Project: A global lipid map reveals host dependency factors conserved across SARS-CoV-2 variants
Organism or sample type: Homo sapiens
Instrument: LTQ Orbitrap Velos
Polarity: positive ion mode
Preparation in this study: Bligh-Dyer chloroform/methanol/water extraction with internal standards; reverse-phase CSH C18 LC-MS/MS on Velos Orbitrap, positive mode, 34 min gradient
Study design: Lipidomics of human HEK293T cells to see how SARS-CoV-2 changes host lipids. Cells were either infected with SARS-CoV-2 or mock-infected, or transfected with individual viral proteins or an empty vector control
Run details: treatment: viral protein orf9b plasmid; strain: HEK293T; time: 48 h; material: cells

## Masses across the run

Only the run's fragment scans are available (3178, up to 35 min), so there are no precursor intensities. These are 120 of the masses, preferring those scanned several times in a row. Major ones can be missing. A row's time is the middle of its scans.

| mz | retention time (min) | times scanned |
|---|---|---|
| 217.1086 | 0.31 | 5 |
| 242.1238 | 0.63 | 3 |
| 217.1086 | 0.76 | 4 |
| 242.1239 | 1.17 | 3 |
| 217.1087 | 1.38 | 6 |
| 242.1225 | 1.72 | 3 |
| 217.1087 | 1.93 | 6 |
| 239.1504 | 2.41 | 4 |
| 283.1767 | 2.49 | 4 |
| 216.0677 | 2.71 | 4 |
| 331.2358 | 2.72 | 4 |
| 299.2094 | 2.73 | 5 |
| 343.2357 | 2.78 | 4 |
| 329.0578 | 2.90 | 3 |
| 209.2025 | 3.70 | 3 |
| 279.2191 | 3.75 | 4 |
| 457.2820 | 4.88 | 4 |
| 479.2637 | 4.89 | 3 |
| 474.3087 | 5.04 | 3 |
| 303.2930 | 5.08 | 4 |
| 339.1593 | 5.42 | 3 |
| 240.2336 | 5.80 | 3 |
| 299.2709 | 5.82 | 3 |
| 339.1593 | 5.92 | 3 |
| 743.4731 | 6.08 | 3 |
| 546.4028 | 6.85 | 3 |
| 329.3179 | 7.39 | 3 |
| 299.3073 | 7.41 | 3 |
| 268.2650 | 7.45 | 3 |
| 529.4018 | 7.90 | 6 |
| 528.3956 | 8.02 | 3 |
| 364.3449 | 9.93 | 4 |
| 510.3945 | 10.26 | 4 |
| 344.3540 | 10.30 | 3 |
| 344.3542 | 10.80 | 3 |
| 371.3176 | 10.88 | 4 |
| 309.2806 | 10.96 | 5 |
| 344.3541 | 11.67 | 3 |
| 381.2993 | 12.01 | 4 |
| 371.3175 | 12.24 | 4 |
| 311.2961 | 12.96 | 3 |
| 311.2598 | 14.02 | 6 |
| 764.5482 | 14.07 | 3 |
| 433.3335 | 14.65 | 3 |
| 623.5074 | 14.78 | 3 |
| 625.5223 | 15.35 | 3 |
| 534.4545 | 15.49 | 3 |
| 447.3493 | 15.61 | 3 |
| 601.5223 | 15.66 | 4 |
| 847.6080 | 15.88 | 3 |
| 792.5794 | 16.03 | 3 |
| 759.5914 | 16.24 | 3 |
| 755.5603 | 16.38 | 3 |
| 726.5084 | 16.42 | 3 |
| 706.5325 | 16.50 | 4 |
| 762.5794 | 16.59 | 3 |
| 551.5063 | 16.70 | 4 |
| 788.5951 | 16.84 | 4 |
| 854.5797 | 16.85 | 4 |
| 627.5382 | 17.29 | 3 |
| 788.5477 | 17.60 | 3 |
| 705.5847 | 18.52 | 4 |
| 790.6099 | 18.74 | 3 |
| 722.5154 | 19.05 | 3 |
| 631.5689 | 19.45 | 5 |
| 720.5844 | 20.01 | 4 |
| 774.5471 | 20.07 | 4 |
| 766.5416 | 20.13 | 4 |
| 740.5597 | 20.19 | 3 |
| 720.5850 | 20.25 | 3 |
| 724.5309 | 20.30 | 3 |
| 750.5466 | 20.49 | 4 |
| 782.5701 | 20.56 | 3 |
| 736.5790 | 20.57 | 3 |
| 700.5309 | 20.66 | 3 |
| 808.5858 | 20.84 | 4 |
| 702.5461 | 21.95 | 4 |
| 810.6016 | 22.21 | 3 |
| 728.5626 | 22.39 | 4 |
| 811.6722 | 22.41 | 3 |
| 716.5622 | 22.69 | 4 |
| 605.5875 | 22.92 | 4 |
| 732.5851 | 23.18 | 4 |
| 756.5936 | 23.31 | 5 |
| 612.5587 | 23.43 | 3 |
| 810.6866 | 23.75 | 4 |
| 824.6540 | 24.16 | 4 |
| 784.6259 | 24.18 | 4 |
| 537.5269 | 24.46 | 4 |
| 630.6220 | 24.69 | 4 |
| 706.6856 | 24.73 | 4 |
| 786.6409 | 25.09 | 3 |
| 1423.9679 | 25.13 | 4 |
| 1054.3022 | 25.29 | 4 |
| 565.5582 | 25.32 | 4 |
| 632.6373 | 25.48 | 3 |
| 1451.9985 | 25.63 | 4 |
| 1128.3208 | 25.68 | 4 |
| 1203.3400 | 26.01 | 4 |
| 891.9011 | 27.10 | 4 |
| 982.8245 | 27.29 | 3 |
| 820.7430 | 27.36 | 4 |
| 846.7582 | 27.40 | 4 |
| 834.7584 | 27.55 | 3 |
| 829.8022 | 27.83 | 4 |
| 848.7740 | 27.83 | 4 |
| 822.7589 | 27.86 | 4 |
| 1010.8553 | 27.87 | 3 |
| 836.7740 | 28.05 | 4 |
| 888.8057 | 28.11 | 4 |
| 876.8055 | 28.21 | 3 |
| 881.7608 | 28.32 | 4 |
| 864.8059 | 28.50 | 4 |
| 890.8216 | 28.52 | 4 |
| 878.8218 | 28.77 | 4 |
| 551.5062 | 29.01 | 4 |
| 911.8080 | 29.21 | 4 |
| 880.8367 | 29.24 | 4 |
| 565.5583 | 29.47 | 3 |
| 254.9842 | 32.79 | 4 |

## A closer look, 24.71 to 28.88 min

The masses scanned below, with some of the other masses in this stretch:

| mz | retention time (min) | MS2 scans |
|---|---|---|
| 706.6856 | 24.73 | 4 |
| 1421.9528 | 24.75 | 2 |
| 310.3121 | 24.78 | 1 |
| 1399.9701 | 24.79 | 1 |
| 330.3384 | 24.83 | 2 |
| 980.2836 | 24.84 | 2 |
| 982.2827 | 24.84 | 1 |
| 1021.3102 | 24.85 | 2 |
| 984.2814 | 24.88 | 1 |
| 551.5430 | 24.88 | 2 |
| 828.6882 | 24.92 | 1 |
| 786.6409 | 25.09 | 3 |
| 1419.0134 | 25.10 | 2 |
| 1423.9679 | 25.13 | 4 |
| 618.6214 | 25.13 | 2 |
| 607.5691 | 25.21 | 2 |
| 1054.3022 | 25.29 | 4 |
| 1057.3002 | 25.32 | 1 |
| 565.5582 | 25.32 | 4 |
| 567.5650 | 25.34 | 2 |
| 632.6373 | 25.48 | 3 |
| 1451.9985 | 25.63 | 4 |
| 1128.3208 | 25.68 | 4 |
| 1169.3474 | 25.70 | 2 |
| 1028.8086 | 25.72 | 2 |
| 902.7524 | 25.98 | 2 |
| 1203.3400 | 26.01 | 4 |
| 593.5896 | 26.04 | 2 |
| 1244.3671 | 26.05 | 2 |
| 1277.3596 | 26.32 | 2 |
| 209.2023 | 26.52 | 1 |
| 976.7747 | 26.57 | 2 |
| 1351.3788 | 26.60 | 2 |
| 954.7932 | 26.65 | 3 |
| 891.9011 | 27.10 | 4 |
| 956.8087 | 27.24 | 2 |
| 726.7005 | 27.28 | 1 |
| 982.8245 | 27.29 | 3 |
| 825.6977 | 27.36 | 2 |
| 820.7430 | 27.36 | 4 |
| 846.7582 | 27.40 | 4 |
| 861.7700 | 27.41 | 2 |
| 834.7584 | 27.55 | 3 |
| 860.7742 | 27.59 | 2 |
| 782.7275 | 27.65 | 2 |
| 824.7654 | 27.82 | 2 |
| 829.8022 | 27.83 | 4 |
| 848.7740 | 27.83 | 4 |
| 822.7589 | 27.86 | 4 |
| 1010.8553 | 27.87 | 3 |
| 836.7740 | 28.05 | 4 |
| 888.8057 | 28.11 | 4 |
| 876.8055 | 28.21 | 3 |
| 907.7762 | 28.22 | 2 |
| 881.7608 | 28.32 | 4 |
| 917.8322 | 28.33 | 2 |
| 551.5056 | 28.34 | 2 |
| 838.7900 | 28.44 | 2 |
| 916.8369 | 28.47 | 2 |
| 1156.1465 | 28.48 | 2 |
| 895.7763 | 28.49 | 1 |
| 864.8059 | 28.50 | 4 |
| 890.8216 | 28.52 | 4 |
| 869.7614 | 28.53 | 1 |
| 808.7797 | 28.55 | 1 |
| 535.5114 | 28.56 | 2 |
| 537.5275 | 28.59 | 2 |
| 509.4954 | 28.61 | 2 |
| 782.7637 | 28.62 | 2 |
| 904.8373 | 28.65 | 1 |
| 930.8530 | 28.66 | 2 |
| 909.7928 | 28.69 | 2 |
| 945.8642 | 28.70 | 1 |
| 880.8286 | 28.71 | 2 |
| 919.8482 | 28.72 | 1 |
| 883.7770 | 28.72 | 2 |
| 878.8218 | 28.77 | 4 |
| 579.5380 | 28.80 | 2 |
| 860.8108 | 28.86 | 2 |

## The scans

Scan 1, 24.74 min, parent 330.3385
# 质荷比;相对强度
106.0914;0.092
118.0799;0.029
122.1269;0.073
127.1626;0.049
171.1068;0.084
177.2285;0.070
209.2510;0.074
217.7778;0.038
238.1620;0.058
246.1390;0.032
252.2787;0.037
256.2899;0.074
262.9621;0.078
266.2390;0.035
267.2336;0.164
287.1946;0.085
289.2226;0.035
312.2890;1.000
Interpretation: Tentative composition C20H44NO2+. Much of the strong signal is not assigned to this ion.

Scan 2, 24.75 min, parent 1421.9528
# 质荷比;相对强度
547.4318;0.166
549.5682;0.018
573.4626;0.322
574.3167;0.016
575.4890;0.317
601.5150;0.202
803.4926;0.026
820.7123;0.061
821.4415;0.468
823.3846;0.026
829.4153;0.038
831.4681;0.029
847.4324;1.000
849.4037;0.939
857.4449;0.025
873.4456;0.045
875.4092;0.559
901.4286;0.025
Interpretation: Tentative composition C77H140NaO17P2+. This ion alone may not settle the call. Much of the strong signal is not assigned to this ion.

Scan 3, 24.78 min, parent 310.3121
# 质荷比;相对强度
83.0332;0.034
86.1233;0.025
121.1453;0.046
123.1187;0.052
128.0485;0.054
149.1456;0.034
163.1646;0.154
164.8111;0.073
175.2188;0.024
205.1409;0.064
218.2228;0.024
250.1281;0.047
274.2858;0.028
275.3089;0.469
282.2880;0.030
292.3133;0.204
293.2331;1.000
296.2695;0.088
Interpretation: Tentative composition C20H40NO+. A better scan would help confirm this. Much of the strong signal is not assigned to this ion.

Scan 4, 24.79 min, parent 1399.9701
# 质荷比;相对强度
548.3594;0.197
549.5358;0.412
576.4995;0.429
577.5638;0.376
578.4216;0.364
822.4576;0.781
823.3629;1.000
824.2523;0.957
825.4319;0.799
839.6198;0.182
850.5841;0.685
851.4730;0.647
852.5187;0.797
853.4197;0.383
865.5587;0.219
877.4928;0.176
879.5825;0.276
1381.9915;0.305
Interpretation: Tentative composition C77H141O17P2+. This ion alone may not settle the call. Much of the strong signal is not assigned to this ion.

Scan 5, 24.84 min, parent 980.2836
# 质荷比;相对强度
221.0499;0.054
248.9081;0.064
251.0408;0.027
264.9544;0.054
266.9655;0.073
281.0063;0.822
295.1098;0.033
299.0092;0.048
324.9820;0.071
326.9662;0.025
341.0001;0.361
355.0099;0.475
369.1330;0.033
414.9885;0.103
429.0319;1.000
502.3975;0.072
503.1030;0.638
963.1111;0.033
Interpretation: Likely siloxane background ion. A better scan would help confirm this.

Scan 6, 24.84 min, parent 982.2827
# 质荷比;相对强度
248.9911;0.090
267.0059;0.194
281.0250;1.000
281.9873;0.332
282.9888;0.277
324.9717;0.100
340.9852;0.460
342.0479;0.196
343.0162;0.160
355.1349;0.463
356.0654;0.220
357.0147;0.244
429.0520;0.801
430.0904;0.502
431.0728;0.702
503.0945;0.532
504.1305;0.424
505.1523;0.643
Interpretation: Likely siloxane background ion. A better scan would help confirm this.

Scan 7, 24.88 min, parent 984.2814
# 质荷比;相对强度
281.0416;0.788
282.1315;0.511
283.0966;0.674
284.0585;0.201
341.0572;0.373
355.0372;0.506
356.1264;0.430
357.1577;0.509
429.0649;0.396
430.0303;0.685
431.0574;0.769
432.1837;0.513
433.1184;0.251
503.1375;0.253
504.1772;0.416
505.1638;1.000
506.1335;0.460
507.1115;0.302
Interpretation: Likely siloxane background ion. A better scan would help confirm this.

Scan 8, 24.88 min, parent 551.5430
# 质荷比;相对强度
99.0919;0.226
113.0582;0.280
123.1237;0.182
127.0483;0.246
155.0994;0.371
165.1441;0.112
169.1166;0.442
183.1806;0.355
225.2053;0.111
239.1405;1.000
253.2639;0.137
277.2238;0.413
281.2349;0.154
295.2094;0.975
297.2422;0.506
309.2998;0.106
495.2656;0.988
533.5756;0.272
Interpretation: Small ions: 99.0919 C5H11N2+. Formula: undetermined. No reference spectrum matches.

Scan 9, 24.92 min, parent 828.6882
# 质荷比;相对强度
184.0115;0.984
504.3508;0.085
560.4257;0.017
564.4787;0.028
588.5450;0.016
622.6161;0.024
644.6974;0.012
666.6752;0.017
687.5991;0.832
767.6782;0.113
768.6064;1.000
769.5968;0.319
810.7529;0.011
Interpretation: Tentative composition C48H95NO7P+. A better scan would help confirm this.

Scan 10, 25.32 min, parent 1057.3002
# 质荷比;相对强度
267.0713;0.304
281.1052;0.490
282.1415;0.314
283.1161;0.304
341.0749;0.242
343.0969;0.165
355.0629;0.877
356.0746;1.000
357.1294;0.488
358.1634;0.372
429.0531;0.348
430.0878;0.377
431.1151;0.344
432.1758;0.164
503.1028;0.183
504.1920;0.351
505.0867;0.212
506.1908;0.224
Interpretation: Likely siloxane background ion. A better scan would help confirm this.

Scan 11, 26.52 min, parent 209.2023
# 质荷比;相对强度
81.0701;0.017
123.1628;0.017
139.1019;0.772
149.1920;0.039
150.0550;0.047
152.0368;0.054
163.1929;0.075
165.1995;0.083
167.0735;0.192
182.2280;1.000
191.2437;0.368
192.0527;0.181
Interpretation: Composition C13H25N2+; not identified further. A better scan would help confirm this. Much of the strong signal is not assigned to this ion.

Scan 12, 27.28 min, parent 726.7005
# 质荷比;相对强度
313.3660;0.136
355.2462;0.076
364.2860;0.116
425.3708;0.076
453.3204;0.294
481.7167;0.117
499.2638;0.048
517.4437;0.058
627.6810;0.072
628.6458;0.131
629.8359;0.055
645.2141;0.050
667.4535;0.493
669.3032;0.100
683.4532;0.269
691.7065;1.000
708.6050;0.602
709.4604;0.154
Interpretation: Tentative composition C45H92NO5+. Much of the strong signal is not assigned to this ion.

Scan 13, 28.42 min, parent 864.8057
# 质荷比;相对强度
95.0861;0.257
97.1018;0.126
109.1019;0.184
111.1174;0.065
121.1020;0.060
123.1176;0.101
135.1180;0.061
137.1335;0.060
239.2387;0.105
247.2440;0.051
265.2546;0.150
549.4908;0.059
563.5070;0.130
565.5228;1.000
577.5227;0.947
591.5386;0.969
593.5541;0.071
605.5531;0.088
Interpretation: [M+NH4]+ of TG 51:1, C54H102O6 (rule-based lipid annotation).
Peak assignments:
95.0861 C7H11+
97.1018 C7H13+
109.1019 C8H13+
111.1174 C8H15+
121.1020 C9H13+
123.1176 C9H15+
135.1180 C10H15+
137.1335 C10H17+
239.2387 C16H31O+
247.2440 C18H31+
265.2546 C18H33O+
549.4908 C35H65O4+
563.5070 C36H67O4+
565.5228 C36H69O4+
577.5227 C37H69O4+
591.5386 C38H71O4+
593.5541 C38H73O4+
605.5531 C39H73O4+

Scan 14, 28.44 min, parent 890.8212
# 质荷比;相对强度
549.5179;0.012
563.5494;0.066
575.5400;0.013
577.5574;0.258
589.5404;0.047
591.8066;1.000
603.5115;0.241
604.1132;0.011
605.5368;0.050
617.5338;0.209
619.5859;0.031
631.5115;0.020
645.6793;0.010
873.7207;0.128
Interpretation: Tentative composition C56H108NO6+. Much of the strong signal is not assigned to this ion.

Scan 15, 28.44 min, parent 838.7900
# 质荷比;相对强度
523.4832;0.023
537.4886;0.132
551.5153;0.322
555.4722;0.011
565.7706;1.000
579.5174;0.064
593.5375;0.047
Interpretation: Tentative composition C52H104NO6+.

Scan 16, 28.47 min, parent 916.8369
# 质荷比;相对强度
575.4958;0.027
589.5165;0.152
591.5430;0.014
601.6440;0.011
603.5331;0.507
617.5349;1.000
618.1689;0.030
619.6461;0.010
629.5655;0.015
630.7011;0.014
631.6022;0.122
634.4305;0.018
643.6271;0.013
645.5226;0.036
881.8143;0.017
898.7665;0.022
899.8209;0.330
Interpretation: Tentative composition C58H110NO6+.

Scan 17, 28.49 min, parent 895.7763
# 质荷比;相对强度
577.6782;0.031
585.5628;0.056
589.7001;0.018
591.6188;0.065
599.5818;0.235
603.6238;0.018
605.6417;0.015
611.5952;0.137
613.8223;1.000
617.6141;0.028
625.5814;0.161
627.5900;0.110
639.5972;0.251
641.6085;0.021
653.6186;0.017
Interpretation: Composition C56H104NaO6+; not identified further. A better scan would help confirm this.

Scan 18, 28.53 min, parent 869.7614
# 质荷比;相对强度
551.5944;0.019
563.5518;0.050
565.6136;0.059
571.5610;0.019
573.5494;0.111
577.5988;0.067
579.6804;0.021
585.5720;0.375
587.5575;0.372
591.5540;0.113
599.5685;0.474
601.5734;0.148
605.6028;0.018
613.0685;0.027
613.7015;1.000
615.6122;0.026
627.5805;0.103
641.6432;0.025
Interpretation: Appears at about the same time as scan 13, and the two masses fit one molecule, C54H102O6, as [M+NH4]+ there and [M+Na]+ here. From this scan alone: Tentative composition C56H101O6+. A better scan would help confirm this.

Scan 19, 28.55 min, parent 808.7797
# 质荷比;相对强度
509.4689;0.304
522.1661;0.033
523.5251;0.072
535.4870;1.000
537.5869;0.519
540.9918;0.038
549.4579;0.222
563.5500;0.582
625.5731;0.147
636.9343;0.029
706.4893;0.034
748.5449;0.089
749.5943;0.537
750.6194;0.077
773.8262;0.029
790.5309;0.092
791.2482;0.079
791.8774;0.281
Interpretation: Tentative composition C51H102NO5+. Much of the strong signal is not assigned to this ion.

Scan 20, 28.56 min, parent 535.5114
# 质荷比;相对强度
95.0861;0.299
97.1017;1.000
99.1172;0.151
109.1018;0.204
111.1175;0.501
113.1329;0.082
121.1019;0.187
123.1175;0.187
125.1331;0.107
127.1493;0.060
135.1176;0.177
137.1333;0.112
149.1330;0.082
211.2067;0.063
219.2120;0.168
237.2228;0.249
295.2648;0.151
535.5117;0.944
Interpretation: Tentative composition C35H67O3+.
Peak assignments:
95.0861 C7H11+
97.1017 C7H13+
99.1172 C7H15+
109.1018 C8H13+
111.1175 C8H15+
113.1329 C8H17+
121.1019 C9H13+
123.1175 C9H15+
125.1331 C9H17+
127.1493 C9H19+
135.1176 C10H15+
137.1333 C10H17+
149.1330 C11H17+
211.2067 C14H27O+
219.2120 C16H27+
237.2228 C16H29O+
295.2648 C19H35O2+
535.5117 precursor

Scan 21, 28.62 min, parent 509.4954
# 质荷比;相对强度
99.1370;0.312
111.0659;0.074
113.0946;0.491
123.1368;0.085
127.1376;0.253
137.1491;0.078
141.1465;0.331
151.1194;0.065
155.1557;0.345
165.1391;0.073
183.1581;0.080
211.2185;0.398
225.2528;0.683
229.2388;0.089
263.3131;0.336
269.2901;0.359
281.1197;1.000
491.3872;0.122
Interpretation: Tentative composition C33H65O3+. A better scan would help confirm this. Much of the strong signal is not assigned to this ion.

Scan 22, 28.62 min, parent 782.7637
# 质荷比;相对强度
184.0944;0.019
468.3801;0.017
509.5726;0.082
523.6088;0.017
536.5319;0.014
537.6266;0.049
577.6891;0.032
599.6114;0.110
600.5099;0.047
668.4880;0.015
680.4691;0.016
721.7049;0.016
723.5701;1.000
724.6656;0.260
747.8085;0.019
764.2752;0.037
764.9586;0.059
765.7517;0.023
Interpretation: Tentative composition C49H100NO5+. A better scan would help confirm this. Much of the strong signal is not assigned to this ion.

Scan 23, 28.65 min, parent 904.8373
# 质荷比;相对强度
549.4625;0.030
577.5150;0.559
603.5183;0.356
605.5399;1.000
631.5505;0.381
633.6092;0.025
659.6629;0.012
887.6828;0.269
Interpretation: Tentative composition C57H110NO6+.

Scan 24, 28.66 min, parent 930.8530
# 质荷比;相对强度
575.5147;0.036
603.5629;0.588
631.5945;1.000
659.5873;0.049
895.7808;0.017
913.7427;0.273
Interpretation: Tentative composition C59H112NO6+. Likely class: Glycerolipids.
Peak assignments:
603.5629 C39H73NO3+•
631.5945 C41H77NO3+•

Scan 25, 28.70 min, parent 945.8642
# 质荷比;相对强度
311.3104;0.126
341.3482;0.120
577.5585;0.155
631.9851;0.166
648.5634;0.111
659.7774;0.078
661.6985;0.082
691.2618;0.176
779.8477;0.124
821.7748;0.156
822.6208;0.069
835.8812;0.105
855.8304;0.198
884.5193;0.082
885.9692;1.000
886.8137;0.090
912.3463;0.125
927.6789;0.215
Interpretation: Tentative composition C59H113N2O6+. This ion alone may not settle the call.

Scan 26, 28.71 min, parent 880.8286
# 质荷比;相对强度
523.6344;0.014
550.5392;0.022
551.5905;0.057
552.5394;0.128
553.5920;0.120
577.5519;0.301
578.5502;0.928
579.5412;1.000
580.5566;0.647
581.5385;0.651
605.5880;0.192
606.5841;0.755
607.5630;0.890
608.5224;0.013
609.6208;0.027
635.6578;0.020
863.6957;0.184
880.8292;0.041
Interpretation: Tentative composition C55H108NO6+. The selected precursor is its M+2 isotope peak.

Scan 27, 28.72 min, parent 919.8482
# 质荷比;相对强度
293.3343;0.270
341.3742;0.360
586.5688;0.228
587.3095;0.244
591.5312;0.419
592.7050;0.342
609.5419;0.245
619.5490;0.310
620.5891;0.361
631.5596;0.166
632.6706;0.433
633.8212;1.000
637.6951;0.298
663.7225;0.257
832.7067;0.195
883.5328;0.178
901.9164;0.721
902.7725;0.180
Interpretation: Composition C57H111N2O6+; not identified further. This ion alone may not settle the call.

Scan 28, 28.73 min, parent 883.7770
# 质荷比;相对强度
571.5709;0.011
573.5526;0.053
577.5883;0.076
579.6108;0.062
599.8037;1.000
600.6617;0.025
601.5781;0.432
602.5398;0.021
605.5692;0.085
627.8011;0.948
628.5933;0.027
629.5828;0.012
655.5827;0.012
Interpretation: Composition C55H104NaO6+; not identified further. A better scan would help confirm this. Much of the strong signal is not assigned to this ion.

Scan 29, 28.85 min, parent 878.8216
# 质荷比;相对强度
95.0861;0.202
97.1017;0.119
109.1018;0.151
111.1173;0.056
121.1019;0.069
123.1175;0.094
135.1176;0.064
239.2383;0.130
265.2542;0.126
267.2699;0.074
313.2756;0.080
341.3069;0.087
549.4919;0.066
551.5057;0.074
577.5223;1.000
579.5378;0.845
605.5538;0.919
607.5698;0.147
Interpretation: Level 3: TG 52:1 | C55H104O6 | [M+NH4]+.
Peak assignments:
95.0861 C7H11+
97.1017 C7H13+
109.1018 C8H13+
111.1173 C8H15+
121.1019 C9H13+
123.1175 C9H15+
135.1176 C10H15+
239.2383 C16H31O+
265.2542 C18H33O+
267.2699 C18H35O+
313.2756 C19H37O3+
341.3069 C21H41O3+
549.4919 C35H65O4+
551.5057 C35H67O4+
577.5223 C37H69O4+
579.5378 C37H71O4+
605.5538 C39H73O4+
607.5698 C39H75O4+

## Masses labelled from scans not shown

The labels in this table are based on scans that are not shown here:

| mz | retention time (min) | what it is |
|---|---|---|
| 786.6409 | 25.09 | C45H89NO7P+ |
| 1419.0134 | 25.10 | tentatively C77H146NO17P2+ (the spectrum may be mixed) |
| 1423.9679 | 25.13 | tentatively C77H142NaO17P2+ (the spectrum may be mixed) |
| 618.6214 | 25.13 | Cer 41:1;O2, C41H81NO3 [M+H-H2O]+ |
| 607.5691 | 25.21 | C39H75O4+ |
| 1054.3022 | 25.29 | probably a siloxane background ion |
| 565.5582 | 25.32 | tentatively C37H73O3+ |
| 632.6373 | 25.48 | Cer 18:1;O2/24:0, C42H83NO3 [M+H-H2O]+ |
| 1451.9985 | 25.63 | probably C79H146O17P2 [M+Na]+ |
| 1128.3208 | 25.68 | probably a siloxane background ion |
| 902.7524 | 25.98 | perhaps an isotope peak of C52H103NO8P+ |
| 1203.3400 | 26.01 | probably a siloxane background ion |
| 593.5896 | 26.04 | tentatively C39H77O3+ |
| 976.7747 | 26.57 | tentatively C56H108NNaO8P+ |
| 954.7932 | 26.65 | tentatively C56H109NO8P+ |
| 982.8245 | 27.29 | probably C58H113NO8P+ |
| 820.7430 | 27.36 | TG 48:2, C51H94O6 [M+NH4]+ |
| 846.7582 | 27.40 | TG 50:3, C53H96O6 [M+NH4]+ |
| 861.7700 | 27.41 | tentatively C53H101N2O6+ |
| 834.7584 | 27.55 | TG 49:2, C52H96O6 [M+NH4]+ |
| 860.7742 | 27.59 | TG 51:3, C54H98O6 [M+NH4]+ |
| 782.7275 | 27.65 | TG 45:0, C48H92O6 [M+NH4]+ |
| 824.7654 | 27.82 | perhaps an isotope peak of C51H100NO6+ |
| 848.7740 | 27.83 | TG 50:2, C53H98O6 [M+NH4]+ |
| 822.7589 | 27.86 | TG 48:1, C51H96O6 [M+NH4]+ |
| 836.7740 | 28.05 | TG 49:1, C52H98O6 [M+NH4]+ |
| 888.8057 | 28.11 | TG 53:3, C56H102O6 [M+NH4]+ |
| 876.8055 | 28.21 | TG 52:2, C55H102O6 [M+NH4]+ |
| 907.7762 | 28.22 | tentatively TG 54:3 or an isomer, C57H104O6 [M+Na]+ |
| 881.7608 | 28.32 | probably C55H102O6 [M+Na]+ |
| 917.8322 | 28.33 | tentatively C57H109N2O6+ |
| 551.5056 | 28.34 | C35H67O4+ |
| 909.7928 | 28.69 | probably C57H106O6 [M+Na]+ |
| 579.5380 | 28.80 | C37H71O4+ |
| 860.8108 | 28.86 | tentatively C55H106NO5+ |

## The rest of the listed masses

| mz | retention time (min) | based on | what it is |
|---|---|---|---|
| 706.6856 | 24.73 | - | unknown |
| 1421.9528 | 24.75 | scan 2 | tentatively C77H140NaO17P2+ (the spectrum may be mixed) |
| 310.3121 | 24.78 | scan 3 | tentatively C20H40NO+ (the spectrum may be mixed) |
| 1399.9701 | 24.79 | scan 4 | tentatively C77H141O17P2+ (the spectrum may be mixed) |
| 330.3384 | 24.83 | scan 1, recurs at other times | tentatively C20H44NO2+ (the spectrum may be mixed) (perhaps background, or a peak's tail) |
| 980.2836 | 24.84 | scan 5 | probably a siloxane background ion |
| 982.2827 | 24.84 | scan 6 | probably a siloxane background ion |
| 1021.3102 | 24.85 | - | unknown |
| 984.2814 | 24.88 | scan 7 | probably a siloxane background ion |
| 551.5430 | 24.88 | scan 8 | unknown |
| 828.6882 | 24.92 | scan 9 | tentatively C48H95NO7P+ |
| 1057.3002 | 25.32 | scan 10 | probably a siloxane background ion |
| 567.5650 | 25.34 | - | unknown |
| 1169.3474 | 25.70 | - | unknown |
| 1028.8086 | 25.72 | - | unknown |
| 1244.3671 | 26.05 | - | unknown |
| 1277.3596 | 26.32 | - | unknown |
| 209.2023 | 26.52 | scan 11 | probably C13H25N2+ (the spectrum may be mixed) |
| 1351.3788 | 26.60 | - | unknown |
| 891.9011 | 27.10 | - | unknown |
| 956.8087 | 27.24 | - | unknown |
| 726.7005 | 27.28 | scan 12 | tentatively C45H92NO5+ (the spectrum may be mixed) |
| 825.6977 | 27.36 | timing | probably [M+Na]+ of the molecule that gives 820.7430 (TG 48:2) |
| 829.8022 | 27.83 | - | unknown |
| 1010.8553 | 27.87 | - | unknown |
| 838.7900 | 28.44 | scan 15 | tentatively C52H104NO6+ |
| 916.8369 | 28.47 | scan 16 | tentatively C58H110NO6+ |
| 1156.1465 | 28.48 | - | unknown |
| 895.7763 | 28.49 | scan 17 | probably C56H104NaO6+ |
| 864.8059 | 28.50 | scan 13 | TG 51:1, C54H102O6 [M+NH4]+ |
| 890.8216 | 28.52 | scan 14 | tentatively C56H108NO6+ (the spectrum may be mixed) |
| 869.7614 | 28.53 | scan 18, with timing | tentatively C56H101O6+, though it may just be [M+Na]+ of the molecule that gives 864.8059 (TG 51:1) |
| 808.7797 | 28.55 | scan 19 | tentatively C51H102NO5+ (the spectrum may be mixed) |
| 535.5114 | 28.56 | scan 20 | tentatively C35H67O3+ |
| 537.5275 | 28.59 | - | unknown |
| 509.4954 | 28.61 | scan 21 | tentatively C33H65O3+ (the spectrum may be mixed) |
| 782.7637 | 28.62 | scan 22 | tentatively C49H100NO5+ (the spectrum may be mixed) |
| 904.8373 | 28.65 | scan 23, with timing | probably [M+NH4]+ of the molecule that gives 909.7928 (C57H106O6) |
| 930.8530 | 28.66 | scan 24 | tentatively C59H112NO6+ |
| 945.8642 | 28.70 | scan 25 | tentatively C59H113N2O6+ |
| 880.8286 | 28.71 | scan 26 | perhaps an isotope peak of C55H108NO6+ |
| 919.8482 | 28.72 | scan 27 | probably C57H111N2O6+ |
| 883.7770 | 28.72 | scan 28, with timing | probably [M+Na]+ of the molecule that gives 878.8218 (TG 52:1) |
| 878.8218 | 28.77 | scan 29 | TG 52:1, C55H104O6 [M+NH4]+ |

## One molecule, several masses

- At 27.36 min, 2 masses probably come from one molecule, TG 48:2 (C51H94O6): 820.7430 [M+NH4]+ and 825.6977 [M+Na]+.
- At 28.69 min, 2 masses probably come from one molecule, C57H106O6: 909.7928 [M+Na]+ and 904.8373 [M+NH4]+.
- At 28.77 min, 2 masses probably come from one molecule, TG 52:1 (C55H104O6): 878.8218 [M+NH4]+ and 883.7770 [M+Na]+.